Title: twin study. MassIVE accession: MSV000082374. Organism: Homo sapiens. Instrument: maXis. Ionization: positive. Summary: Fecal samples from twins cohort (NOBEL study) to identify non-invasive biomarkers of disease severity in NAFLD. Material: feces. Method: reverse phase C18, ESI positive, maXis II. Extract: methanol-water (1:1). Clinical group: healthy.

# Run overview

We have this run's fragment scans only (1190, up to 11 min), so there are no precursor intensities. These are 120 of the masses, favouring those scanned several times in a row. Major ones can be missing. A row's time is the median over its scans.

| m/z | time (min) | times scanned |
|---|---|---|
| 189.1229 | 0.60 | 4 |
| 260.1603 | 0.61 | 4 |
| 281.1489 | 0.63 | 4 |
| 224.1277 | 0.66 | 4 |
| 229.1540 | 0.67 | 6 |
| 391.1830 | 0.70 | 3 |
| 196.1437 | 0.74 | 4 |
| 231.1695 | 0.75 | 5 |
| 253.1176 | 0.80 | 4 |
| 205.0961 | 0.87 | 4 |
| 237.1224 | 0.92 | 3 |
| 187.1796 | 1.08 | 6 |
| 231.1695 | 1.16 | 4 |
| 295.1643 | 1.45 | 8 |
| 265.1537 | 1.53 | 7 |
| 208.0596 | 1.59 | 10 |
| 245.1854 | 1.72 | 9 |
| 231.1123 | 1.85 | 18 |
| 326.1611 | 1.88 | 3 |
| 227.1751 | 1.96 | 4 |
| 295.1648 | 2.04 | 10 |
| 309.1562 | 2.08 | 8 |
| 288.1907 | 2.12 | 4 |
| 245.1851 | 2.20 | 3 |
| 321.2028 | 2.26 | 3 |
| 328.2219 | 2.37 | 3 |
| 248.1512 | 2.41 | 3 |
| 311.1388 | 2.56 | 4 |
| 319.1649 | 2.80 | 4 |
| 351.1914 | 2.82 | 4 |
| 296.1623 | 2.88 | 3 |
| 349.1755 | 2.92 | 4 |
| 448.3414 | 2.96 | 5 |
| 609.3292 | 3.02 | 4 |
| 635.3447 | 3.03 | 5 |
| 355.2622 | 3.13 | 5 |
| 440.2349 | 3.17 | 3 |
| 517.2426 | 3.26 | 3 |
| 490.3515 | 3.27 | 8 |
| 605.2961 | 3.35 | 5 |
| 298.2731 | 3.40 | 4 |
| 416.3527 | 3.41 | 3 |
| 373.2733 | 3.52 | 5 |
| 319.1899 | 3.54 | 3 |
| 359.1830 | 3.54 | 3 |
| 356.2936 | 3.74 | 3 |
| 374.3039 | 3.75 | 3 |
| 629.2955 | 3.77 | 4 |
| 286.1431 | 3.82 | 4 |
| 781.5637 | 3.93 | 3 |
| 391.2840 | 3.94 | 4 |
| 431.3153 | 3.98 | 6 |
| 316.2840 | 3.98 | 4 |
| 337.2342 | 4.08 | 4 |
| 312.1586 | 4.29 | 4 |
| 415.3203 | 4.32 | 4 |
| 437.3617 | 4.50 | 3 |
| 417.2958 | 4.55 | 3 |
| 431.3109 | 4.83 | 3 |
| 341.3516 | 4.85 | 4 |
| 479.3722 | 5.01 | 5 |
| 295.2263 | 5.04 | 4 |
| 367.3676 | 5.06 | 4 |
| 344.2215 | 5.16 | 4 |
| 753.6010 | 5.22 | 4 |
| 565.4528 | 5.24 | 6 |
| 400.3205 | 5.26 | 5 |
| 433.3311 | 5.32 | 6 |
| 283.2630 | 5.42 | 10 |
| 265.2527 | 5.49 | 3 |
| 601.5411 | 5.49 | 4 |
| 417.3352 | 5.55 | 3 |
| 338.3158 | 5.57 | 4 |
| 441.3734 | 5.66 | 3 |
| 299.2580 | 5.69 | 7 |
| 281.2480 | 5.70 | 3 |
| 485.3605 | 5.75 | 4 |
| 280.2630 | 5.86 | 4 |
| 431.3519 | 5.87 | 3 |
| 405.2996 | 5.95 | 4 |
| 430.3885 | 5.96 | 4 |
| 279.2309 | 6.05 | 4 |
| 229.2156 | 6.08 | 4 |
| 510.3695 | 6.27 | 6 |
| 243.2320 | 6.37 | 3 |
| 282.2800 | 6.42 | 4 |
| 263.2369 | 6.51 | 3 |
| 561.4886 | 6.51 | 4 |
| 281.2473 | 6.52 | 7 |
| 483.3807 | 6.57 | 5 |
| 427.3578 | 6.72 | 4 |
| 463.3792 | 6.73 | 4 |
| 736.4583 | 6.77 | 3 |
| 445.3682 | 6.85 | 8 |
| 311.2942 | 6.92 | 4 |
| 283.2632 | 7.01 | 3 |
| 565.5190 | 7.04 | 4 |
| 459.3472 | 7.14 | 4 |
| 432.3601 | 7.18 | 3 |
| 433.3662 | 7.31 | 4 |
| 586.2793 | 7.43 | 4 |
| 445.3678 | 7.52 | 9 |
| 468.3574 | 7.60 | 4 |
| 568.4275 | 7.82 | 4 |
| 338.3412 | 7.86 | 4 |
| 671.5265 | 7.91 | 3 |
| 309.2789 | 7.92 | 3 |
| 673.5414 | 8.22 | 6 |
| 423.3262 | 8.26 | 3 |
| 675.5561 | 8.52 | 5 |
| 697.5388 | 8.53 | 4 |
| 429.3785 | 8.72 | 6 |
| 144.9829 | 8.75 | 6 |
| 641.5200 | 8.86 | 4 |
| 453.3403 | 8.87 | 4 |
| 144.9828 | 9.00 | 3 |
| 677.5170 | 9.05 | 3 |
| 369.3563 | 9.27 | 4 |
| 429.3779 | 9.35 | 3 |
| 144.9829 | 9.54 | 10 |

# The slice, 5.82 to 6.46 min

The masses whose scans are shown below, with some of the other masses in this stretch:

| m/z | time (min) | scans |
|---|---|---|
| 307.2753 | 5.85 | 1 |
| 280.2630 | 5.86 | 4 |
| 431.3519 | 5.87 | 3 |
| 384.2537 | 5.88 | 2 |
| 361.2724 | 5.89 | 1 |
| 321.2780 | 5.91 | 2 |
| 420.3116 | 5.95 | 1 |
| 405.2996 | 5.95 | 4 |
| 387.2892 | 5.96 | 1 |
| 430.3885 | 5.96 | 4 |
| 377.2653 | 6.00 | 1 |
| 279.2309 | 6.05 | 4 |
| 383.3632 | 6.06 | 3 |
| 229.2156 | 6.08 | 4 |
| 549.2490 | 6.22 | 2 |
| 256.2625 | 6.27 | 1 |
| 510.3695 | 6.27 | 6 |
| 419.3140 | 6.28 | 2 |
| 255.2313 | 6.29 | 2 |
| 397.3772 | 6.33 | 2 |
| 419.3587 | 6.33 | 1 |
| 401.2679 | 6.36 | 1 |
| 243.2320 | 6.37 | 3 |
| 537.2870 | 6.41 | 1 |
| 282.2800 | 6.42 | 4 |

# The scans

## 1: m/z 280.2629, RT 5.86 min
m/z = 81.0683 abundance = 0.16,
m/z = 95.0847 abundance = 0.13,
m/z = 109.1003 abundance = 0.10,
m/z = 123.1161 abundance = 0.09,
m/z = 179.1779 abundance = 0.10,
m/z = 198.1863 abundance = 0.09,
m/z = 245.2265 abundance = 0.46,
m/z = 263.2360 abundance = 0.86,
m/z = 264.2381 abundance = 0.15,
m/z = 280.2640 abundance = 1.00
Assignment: Composition C18H34NO+; not identified further. Confidence 1.00.
Fragment ions: 81.0683 C6H9+; 95.0847 C7H11+; 109.1003 C8H13+; 123.1161 C9H15+; 179.1779 C13H23+; 245.2265 C18H29+ (loss of H2O + NH3); 263.2360 C18H31O+ (loss of NH3); 280.2640 precursor

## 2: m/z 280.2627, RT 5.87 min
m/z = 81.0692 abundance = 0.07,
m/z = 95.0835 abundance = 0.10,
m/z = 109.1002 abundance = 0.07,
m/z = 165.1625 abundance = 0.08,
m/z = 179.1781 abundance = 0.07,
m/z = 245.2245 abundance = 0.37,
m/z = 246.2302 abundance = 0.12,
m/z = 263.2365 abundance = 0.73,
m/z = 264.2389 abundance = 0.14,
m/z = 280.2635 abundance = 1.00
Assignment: Composition C18H34NO+; not identified further. Confidence 1.00.
Fragment ions: 81.0692 C6H9+; 95.0835 C7H11+; 109.1002 C8H13+; 165.1625 C12H21+; 179.1781 C13H23+; 245.2245 C18H29+ (loss of H2O + NH3); 263.2365 C18H31O+ (loss of NH3); 280.2635 precursor

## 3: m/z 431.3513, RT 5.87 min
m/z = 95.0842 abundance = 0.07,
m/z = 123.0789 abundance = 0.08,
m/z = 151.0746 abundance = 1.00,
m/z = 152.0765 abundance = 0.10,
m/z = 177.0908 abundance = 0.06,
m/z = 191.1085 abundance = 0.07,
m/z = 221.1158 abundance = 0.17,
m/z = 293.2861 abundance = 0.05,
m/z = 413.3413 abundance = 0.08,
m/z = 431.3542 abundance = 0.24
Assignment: Composition C28H47O3+; not identified further. Confidence 1.00. Class: Prenol lipids.
Fragment ions: 95.0842 C7H11+; 123.0789 C8H11O+; 151.0746 C9H11O2+; 177.0908 C11H13O2+; 221.1158 C13H17O3+; 413.3413 C28H45O2+ (loss of H2O)

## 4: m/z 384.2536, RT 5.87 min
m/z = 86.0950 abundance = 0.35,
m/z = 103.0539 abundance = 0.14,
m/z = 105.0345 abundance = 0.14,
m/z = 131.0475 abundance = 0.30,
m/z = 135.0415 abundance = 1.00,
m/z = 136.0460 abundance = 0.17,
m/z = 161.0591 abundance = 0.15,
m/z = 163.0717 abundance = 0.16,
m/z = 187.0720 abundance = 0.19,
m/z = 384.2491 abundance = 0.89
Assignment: Composition C24H34NO3+; not identified further.

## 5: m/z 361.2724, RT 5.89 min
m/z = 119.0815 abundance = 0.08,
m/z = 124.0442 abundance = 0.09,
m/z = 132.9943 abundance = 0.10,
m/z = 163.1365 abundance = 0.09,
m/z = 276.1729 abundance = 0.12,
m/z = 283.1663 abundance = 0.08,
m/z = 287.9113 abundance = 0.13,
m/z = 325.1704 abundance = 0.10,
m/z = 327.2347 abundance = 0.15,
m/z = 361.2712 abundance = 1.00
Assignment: Best ion formula, uncertain: C23H37O3+. A better scan would help confirm this.

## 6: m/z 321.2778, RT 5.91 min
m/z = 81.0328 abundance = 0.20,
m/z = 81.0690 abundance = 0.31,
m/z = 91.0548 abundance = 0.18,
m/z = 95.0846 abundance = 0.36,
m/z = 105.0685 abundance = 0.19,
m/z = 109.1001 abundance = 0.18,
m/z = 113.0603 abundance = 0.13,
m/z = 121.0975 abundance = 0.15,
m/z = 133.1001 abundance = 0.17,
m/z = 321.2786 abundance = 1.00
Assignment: Composition C21H37O2+; not identified further. Confidence 1.00.
Fragment ions: 81.0328 C5H5O+; 81.0690 C6H9+; 91.0548 C7H7+; 95.0846 C7H11+; 105.0685 C8H9+; 109.1001 C8H13+; 113.0603 C6H9O2+; 133.1001 C10H13+; 321.2786 precursor

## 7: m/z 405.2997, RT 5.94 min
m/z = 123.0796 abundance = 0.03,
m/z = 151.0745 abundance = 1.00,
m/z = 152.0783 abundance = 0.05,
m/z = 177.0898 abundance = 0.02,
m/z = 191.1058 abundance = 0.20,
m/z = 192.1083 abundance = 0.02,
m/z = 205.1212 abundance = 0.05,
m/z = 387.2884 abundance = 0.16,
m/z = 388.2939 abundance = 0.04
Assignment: Composition C25H41O4+; not identified further. Confidence 1.00. Class: Prenol lipids.
Fragment ions: 151.0745 C9H11O2+; 191.1058 C12H15O2+; 205.1212 C13H17O2+; 387.2884 C25H39O3+ (loss of H2O)

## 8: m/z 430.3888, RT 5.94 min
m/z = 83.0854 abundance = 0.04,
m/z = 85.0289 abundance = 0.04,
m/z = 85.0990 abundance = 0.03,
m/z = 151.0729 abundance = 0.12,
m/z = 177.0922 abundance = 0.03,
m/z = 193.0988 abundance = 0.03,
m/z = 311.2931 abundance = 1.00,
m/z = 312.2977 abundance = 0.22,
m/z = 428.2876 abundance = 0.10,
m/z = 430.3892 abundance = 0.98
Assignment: [M]+ of C25H52NO4; a weak lead is bis(2-hydroxyethyl)-methyl-(2-octadecanoyloxyethyl)azanium, CCCCCCCCCCCCCCCCCC(=O)OCC[N+](C)(CCO)CCO or something close to it. Confidence 0.57.
Fragment ions: 151.0729 C9H11O2+; 311.2931 C20H39O2+; 430.3892 precursor

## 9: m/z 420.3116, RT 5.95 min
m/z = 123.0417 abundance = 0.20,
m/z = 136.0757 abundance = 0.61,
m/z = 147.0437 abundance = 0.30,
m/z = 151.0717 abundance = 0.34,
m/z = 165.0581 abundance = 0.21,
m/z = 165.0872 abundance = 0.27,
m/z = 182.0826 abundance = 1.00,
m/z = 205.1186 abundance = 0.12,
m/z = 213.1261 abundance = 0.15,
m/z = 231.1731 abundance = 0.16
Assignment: Composition C25H42NO4+; not identified further.

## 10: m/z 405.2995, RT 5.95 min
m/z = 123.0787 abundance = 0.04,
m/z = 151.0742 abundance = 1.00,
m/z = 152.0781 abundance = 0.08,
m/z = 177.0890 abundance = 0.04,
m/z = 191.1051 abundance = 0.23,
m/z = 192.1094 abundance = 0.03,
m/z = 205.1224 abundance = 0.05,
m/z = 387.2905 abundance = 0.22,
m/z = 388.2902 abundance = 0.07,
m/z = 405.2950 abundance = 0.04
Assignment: [M+H]+ of C25H40O4; probably 11'-Carboxy-gamma-chromanol, Cc1c(O)cc2c(c1C)OC(C)(CCCC(C)CCCC(C)CCC(=O)O)CC2 or a near isomer. Confidence 0.71. Class: Prenol lipids.
Fragment ions: 151.0742 C9H11O2+; 191.1051 C12H15O2+; 205.1224 C13H17O2+; 405.2950 precursor

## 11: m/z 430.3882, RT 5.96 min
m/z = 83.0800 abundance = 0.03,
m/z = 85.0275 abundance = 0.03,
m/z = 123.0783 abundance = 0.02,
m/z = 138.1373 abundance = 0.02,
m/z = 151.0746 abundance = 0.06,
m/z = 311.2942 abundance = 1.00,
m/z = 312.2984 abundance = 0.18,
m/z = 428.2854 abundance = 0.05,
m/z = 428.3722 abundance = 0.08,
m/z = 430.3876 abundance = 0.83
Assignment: [M]+ of C25H52NO4; a weak lead is bis(2-hydroxyethyl)-methyl-(2-octadecanoyloxyethyl)azanium, CCCCCCCCCCCCCCCCCC(=O)OCC[N+](C)(CCO)CCO or something close to it. Confidence 0.59.
Fragment ions: 151.0746 C9H11O2+; 311.2942 C20H39O2+; 430.3876 precursor

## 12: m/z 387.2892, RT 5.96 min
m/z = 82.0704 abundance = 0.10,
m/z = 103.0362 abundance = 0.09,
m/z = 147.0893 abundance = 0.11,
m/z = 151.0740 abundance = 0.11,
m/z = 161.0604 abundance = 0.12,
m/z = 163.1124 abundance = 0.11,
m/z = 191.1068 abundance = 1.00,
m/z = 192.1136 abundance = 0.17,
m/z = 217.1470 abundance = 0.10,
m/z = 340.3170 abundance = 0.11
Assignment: Appears at about the same time as scan 10, and the two masses fit one molecule, C25H40O4, as [M+H]+ there and [M+H-H2O]+ here. The ion is then C25H39O3+.
Fragment ions: 151.0740 C9H11O2+; 191.1068 C12H15O2+

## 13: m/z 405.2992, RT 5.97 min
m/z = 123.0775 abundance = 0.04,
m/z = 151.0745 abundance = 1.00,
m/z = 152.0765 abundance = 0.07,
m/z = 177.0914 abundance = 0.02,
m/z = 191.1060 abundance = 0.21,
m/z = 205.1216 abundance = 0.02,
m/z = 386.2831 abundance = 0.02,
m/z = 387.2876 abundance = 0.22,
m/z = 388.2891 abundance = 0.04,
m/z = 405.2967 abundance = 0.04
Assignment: [M+H]+ of C25H40O4; probably 11'-Carboxy-gamma-chromanol, Cc1c(O)cc2c(c1C)OC(C)(CCCC(C)CCCC(C)CCC(=O)O)CC2 or a near isomer. Confidence 0.71. Class: Prenol lipids.
Fragment ions: 151.0745 C9H11O2+; 191.1060 C12H15O2+; 387.2876 C25H39O3+ (loss of H2O); 405.2967 precursor

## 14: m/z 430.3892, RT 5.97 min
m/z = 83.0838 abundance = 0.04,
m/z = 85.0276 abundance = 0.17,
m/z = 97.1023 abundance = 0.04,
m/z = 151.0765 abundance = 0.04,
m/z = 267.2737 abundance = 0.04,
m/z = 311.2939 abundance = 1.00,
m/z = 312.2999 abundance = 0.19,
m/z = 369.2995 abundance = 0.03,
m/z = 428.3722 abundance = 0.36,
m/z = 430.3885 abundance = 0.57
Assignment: Best ion formula, uncertain: C25H52NO4+. Confidence 0.69.
Ranked candidates for C25H52NO4 [M]+: 21% bis(2-hydroxyethyl)-methyl-(2-octadecanoyloxyethyl)azanium, CCCCCCCCCCCCCCCCCC(=O)OCC[N+](C)(CCO)CCO; 79% not listed
Fragment ions: 85.0276 C4H5O2+; 311.2939 C20H39O2+; 430.3885 precursor

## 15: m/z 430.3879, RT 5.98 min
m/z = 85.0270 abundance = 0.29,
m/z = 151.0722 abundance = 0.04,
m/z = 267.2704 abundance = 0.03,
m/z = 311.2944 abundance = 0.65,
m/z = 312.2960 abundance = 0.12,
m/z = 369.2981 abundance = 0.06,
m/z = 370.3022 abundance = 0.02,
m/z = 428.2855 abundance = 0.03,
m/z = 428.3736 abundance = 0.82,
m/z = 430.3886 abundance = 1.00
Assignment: Best ion formula, uncertain: C25H52NO4+. Confidence 0.69.
Ranked candidates for C25H52NO4 [M]+: 21% bis(2-hydroxyethyl)-methyl-(2-octadecanoyloxyethyl)azanium, CCCCCCCCCCCCCCCCCC(=O)OCC[N+](C)(CCO)CCO; 79% not listed
Fragment ions: 85.0270 C4H5O2+; 311.2944 C20H39O2+; 430.3886 precursor

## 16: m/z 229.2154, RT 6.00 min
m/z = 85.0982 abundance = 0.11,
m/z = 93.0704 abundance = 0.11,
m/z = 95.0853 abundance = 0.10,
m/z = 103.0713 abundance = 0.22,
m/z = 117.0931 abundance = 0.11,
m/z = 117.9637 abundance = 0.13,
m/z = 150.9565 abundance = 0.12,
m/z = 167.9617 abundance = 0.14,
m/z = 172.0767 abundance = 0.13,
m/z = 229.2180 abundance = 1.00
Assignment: No confident formula. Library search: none.

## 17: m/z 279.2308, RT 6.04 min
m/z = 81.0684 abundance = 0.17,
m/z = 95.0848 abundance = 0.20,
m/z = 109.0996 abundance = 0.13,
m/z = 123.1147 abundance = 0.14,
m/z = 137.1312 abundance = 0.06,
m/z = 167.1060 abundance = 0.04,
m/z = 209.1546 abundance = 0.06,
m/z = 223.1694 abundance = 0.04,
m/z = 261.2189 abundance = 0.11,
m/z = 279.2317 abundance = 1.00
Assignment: Composition C18H31O2+; not identified further. Confidence 1.00. Class: Fatty Acyls.
Fragment ions: 81.0684 C6H9+; 95.0848 C7H11+; 109.0996 C8H13+; 123.1147 C9H15+; 137.1312 C10H17+; 167.1060 C10H15O2+; 223.1694 C14H23O2+ (loss of C4H8); 261.2189 C18H29O+ (loss of H2O); 279.2317 precursor

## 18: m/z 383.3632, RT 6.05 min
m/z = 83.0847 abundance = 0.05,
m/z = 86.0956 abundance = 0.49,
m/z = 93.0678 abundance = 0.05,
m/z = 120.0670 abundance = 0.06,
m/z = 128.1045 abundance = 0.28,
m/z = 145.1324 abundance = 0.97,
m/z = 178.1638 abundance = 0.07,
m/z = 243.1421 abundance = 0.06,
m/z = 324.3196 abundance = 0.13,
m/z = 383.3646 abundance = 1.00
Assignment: Fragments with one fitting formula: 86.0956 C5H12N+, 83.0847 C6H11+. Candidate ion formulas, none certain: C23H47N2O2+, score 0.35. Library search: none.

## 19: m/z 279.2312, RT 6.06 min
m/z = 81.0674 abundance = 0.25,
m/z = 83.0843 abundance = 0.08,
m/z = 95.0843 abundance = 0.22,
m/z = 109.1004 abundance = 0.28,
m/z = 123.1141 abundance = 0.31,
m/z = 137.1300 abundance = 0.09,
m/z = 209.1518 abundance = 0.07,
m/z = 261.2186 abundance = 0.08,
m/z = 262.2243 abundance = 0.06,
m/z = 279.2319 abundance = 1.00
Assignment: Composition C18H31O2+; not identified further. A better scan would help confirm this.

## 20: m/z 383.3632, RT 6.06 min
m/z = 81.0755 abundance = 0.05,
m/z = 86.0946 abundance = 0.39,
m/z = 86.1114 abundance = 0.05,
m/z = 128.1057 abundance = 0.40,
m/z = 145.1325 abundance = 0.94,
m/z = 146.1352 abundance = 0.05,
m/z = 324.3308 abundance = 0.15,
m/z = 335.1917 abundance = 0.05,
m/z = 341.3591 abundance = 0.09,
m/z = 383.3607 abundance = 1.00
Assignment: C23H47N2O2+; most likely C23H46N2O2 as [M+H]+. No structure assigned. Confidence 0.95.
Ranked candidates for C23H46N2O2 [M+H]+: 19% CCCCCCCCCCCCCCCC(=O)NCCCCCNC(C)=O (in silico); 81% not listed
Fragment ions: 86.0946 C5H12N+; 128.1057 C7H14NO+; 145.1325 C7H17N2O+; 383.3607 precursor

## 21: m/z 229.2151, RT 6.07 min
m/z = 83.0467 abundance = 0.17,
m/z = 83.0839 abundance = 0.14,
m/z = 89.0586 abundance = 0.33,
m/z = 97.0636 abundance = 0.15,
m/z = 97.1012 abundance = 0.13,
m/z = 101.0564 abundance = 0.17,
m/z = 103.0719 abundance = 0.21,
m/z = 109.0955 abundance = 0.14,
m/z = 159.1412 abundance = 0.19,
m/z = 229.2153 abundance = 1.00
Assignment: Composition C14H29O2+; not identified further.

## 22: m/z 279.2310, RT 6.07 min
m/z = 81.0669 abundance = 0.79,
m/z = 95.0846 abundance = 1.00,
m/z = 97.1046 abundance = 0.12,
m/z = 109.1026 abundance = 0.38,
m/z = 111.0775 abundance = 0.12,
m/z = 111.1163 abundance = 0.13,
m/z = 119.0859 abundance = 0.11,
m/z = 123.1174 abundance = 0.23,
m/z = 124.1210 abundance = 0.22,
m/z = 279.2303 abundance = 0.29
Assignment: C18H31O2+; most likely C18H30O2 as [M+H]+. No structure assigned.

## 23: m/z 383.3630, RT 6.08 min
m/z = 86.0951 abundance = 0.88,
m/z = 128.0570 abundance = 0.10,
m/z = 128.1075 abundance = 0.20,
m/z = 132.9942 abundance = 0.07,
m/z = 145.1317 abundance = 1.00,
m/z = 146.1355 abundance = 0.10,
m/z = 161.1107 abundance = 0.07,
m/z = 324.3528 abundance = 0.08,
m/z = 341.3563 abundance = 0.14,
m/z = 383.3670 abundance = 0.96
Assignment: Fragments with one fitting formula: 128.1075 C7H14NO+, 86.0951 C5H12N+. Candidate ion formulas, none certain: C23H47N2O2+, score 0.40. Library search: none.

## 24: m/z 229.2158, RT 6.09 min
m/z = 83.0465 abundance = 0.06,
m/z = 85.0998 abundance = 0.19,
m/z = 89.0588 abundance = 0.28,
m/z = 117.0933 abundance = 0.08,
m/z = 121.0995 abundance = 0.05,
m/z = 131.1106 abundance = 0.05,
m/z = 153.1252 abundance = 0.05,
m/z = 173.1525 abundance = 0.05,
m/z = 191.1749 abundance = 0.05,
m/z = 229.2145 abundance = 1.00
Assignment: Composition C14H29O2+; not identified further. A better scan would help confirm this.

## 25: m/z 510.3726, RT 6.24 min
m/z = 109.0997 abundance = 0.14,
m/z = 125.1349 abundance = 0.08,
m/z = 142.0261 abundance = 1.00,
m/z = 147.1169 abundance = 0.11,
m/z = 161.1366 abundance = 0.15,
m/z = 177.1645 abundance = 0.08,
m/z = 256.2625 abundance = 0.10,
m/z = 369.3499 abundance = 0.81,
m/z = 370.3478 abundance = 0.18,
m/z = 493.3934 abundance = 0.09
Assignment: [M+H]+ of C29H52NO4P; a weak lead is CC(C)CCCC(C)C1CCC2C3CC=C4CC(OP(=O)(O)OCCN)CCC4(C)C3CCC12C or something close to it. A better scan would help confirm this. Confidence 0.66.
Ranked candidates: 36% CC(C)CCCC(C)C1CCC2C3CC=C4CC(OP(=O)(O)OCCN)CCC4(C)C3CCC12C as [M+H]+; 7% CC(C)CCCC(C)C1CCC2C3CC=C4CC(OP5(=O)OCCO5)CCC4(C)C3CCC12C as [M+NH4]+; 57% not listed
Fragment ions: 109.0997 C8H13+; 142.0261 C2H9NO4P+; 147.1169 C11H15+; 256.2625 C16H34NO+; 369.3499 C27H45+

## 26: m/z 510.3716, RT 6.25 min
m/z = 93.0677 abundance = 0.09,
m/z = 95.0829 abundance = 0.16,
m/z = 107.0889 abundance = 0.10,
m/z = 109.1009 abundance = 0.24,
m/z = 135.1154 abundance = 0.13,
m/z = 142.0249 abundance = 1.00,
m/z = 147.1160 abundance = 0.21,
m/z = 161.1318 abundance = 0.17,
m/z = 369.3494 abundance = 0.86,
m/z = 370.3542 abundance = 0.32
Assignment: C29H52NO4P, [M+H]+: CC(C)CCCC(C)C1CCC2C3CC=C4CC(OP(=O)(O)OCCN)CCC4(C)C3CCC12C or an isomer (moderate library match).
Fragment ions: 109.1009 C8H13+; 135.1154 C10H15+; 142.0249 C2H9NO4P+; 147.1160 C11H15+; 161.1318 C12H17+; 369.3494 C27H45+

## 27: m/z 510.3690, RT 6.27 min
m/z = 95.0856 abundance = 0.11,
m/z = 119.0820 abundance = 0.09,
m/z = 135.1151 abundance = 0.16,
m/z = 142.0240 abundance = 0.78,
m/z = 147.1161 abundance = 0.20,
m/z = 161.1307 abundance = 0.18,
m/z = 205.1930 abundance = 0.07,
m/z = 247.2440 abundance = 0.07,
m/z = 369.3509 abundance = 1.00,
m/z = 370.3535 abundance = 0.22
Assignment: C29H52NO4P, [M+H]+: CC(C)CCCC(C)C1CCC2C3CC=C4CC(OP(=O)(O)OCCN)CCC4(C)C3CCC12C or an isomer (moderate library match).
Fragment ions: 95.0856 C7H11+; 135.1151 C10H15+; 142.0240 C2H9NO4P+; 147.1161 C11H15+; 161.1307 C12H17+; 369.3509 C27H45+

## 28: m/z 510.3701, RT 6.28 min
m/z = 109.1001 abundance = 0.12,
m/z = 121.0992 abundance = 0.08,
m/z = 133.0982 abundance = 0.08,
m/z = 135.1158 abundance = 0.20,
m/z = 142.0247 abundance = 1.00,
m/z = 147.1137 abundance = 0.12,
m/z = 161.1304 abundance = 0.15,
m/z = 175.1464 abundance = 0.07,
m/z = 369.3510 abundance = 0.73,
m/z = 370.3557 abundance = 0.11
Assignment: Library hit: CC(C)CCCC(C)C1CCC2C3CC=C4CC(OP(=O)(O)OCCN)CCC4(C)C3CCC12C; C29H52NO4P; [M+H]+.
Fragment ions: 109.1001 C8H13+; 121.0992 C9H13+; 135.1158 C10H15+; 142.0247 C2H9NO4P+; 161.1304 C12H17+; 175.1464 C13H19+; 369.3510 C27H45+ (*C1CCC2(C)C(=CCC3C2CCC2(C)C(C(C)CCCC(C)C)CCC32)C1)

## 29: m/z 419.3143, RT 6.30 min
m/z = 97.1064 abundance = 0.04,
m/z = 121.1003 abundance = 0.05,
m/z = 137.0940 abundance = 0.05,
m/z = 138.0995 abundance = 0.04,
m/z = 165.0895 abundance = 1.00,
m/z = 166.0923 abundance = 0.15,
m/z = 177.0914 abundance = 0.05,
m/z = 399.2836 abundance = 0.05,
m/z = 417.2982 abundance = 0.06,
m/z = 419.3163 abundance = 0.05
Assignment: C26H43O4+; most likely C26H42O4 as [M+H]+. No structure assigned. Confidence 0.71.
Ranked candidates for C26H42O4 [M+H]+: 50% 11'-Carboxy-alpha-chromanol, Cc1c(C)c2c(c(C)c1O)CCC(C)(CCCC(C)CCCC(C)CCC(=O)O)O2; 3% CCCCCCOCCCCCCC(=O)C1(C)CCc2c(C)c(O)c(C)c(C)c2O1; 47% not listed
Fragment ions: 121.1003 C9H13+; 137.0940 C9H13O+; 165.0895 C10H13O2+; 419.3163 precursor

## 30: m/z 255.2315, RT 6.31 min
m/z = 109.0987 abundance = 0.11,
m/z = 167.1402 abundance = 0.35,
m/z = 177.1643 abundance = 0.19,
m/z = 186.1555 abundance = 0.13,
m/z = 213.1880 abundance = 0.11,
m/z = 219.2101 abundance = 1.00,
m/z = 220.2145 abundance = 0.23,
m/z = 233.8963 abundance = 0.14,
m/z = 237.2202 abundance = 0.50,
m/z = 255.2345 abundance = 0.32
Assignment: Composition C16H31O2+; not identified further. Confidence 0.97. Class: Lactones.
Ranked candidates for C16H30O2 [M+H]+: 7% 5-Dodecyldihydro-2(3H)-furanone, CCCCCCCCCCCCC1CCC(=O)O1; 4% 11-hexyl-oxacycloundecan-2-one, CCCCCCC1CCCCCCCCC(=O)O1; 89% not listed
Fragment ions: 219.2101 C16H27+ (loss of 2 H2O); 237.2202 C16H29O+ (loss of H2O)

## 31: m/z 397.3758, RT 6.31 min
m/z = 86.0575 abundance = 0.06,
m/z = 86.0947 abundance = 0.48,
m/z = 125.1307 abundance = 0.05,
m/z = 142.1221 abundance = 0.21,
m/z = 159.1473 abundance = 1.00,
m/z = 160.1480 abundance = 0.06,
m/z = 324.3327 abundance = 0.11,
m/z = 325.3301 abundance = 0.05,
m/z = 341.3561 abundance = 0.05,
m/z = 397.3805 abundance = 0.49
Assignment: C24H49N2O2+; most likely C24H48N2O2 as [M+H]+. No structure assigned. Confidence 0.92.
Ranked candidates for C24H48N2O2 [M+H]+: 13% CCCCCCCCCCCCCCCC(=O)NCCCCCNC(=O)CC (in silico); 87% not listed
Fragment ions: 86.0947 C5H12N+; 125.1307 C9H17+; 142.1221 C8H16NO+; 159.1473 C8H19N2O+; 397.3805 precursor

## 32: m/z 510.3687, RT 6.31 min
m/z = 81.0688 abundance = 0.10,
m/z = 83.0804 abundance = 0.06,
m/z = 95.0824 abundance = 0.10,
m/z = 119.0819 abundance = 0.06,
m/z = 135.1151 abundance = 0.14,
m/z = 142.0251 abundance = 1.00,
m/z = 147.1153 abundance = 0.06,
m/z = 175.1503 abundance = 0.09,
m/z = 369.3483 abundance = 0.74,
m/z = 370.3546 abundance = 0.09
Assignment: Level 3: C29H52NO4P | [M+H]+ | CC(C)CCCC(C)C1CCC2C3CC=C4CC(OP(=O)(O)OCCN)CCC4(C)C3CCC12C or isomer.
Fragment ions: 81.0688 C6H9+; 135.1151 C10H15+; 142.0251 C2H9NO4P+; 147.1153 C11H15+; 369.3483 C27H45+

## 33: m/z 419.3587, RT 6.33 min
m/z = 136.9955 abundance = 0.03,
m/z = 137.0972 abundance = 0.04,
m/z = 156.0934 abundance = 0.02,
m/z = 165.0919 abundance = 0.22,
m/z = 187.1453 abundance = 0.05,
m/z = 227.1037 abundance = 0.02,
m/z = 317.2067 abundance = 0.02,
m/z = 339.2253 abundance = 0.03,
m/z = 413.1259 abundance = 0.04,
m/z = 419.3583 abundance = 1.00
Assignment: Appears at about the same time as scan 31, and the two masses fit one molecule, C24H48N2O2, as [M+H]+ there and [M+Na]+ here. That would make the ion C24H48N2NaO2+.

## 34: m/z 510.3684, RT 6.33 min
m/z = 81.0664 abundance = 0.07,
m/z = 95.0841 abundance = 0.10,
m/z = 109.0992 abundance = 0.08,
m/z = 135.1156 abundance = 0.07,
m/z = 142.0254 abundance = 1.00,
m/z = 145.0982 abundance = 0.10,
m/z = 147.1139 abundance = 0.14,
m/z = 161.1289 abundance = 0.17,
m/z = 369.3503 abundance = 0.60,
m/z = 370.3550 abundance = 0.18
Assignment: [M+H]+ of C29H52NO4P; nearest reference CC(C)CCCC(C)C1CCC2C3CC=C4CC(OP(=O)(O)OCCN)CCC4(C)C3CCC12C, or a close isomer.
Fragment ions: 95.0841 C7H11+; 109.0992 C8H13+; 135.1156 C10H15+; 142.0254 C2H9NO4P+; 369.3503 C27H45+

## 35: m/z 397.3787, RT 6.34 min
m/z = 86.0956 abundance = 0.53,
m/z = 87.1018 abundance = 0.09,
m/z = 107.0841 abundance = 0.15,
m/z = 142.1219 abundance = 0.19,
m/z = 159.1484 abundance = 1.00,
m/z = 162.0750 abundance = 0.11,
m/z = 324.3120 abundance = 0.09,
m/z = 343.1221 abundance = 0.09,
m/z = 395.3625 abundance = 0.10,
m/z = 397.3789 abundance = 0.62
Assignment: C24H49N2O2+; most likely C24H48N2O2 as [M+H]+. No structure assigned. A better scan would help confirm this. Confidence 0.91.
Ranked candidates for C24H48N2O2 [M+H]+: 12% CCCCCCCCCCCCCCCC(=O)NCCCCCNC(=O)CC (in silico); 88% not listed
Fragment ions: 86.0956 C5H12N+; 107.0841 C8H11+; 142.1219 C8H16NO+; 159.1484 C8H19N2O+; 397.3789 precursor

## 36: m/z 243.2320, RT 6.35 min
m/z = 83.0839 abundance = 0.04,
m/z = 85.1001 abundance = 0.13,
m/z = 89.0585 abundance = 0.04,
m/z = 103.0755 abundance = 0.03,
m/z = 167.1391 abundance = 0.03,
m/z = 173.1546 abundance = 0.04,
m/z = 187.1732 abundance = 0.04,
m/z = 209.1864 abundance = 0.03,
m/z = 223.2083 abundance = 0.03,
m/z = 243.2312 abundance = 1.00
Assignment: Composition C15H31O2+; not identified further. Confidence 0.97. Class: Fatty Acyls.
Ranked candidates for C15H30O2 [M+H]+: 46% Methyl tetradecanoate, CCCCCCCCCCCCCC(=O)OC; 54% not listed
Fragment ions: 83.0839 C6H11+; 85.1001 C6H13+; 103.0755 C5H11O2+; 243.2312 precursor

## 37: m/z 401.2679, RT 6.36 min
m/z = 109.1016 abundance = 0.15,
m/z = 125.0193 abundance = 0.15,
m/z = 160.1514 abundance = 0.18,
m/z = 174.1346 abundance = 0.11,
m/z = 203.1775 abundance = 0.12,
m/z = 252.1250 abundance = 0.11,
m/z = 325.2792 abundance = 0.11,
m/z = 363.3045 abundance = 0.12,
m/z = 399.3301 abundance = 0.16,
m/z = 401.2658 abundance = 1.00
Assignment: Best ion formula, uncertain: C23H38NaO4+. A better scan would help confirm this.

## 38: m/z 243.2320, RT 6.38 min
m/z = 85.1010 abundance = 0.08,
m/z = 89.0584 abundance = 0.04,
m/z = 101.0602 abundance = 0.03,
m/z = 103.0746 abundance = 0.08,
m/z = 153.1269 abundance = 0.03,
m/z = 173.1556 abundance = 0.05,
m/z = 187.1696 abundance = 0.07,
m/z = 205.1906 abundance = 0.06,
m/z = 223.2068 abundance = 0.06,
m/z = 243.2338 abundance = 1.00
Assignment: Mass differences fit C4H8 to 187.1696. Fragments with one fitting formula: 101.0602 C5H9O2+, 89.0584 C4H9O2+, 85.1010 C6H13+. No confident formula. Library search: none.

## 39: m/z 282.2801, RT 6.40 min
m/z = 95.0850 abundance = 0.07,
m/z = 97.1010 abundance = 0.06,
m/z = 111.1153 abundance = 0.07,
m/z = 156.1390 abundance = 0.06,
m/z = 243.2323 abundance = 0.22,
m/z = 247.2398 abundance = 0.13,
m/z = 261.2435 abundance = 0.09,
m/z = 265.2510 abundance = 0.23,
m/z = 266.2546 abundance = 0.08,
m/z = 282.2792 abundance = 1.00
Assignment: C18H36NO+; most likely C18H35NO as [M+H]+. No structure assigned. Confidence 0.74.
Fragment ions: 95.0850 C7H11+; 97.1010 C7H13+; 111.1153 C8H15+; 247.2398 C18H31+ (loss of H2O + NH3); 265.2510 C18H33O+ (loss of NH3); 282.2792 precursor

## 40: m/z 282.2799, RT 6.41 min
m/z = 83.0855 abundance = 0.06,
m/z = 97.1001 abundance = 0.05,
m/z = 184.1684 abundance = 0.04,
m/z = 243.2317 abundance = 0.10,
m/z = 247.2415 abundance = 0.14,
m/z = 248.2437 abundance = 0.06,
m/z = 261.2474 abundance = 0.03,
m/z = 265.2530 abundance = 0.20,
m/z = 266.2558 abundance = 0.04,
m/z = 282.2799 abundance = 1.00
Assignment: Probably FA 18:1 amide, C18H35NO, as [M+H]+. Confidence 0.90.
Fragment ions: 83.0855 C6H11+; 97.1001 C7H13+; 184.1684 C11H22NO+ (loss of C7H14); 247.2415 C18H31+ (loss of H2O + NH3); 265.2530 C18H33O+ (loss of NH3); 282.2799 precursor

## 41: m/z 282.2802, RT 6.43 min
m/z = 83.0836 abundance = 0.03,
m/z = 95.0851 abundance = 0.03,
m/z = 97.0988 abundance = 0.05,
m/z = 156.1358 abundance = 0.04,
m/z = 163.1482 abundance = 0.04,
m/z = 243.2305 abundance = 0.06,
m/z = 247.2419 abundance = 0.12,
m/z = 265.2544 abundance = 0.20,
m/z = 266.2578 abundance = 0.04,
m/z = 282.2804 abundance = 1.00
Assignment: Mass differences fit H2O + NH3 to 247.2419. Fragments with one fitting formula: 95.0851 C7H11+. No confident formula. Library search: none.

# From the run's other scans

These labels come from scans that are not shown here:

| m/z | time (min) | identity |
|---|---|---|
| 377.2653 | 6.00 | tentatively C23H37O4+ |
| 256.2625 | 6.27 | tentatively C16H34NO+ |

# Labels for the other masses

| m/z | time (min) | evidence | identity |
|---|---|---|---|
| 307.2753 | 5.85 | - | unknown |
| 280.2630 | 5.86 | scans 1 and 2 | C18H34NO+ |
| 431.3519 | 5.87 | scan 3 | C28H47O3+ |
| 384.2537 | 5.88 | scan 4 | probably C24H34NO3+ |
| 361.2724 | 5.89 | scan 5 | tentatively C23H37O3+ |
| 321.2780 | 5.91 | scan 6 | C21H37O2+ |
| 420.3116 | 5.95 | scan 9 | probably C25H42NO4+ |
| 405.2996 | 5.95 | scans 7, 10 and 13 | likely 11'-Carboxy-gamma-chromanol or an isomer, C25H40O4 [M+H]+ |
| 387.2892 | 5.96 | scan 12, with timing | probably [M+H-H2O]+ of the molecule that gives 405.2996 (likely 11'-Carboxy-gamma-chromanol or an isomer) |
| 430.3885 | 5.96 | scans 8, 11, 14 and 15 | tentatively bis(2-hydroxyethyl)-methyl-(2-octadecanoyloxyethyl)azanium or an isomer, C25H52NO4 [M]+, usually a lab contaminant |
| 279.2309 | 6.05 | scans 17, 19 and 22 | probably C18H30O2 [M+H]+ |
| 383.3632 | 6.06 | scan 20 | probably C23H46N2O2 [M+H]+ |
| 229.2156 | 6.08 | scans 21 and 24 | probably C14H29O2+ |
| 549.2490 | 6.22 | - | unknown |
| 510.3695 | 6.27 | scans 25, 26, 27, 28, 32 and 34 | putatively CC(C)CCCC(C)C1CCC2C3CC=C4CC(OP(=O)(O)OCCN)CCC4(C)C3CCC12C, C29H52NO4P [M+H]+ |
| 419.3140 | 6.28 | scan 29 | probably C26H42O4 [M+H]+ |
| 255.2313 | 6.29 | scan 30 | C16H31O2+ |
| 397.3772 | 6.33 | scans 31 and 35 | probably C24H48N2O2 [M+H]+ |
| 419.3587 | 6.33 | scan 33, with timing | probably [M+Na]+ of the molecule that gives 397.3772 (C24H48N2O2) |
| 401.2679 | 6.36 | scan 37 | tentatively C23H38NaO4+ |
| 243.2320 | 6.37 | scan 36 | C15H31O2+ |
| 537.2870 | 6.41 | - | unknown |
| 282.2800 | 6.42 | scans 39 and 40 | likely FA 18:1 amide, C18H35NO [M+H]+, usually a lab contaminant |

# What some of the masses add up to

- At 5.95 min, 2 masses probably come from one molecule, likely 11'-Carboxy-gamma-chromanol or an isomer (C25H40O4): 405.2996 [M+H]+ and 387.2892 [M+H-H2O]+.
- At 6.33 min, 2 masses probably come from one molecule, C24H48N2O2: 397.3772 [M+H]+ and 419.3587 [M+Na]+.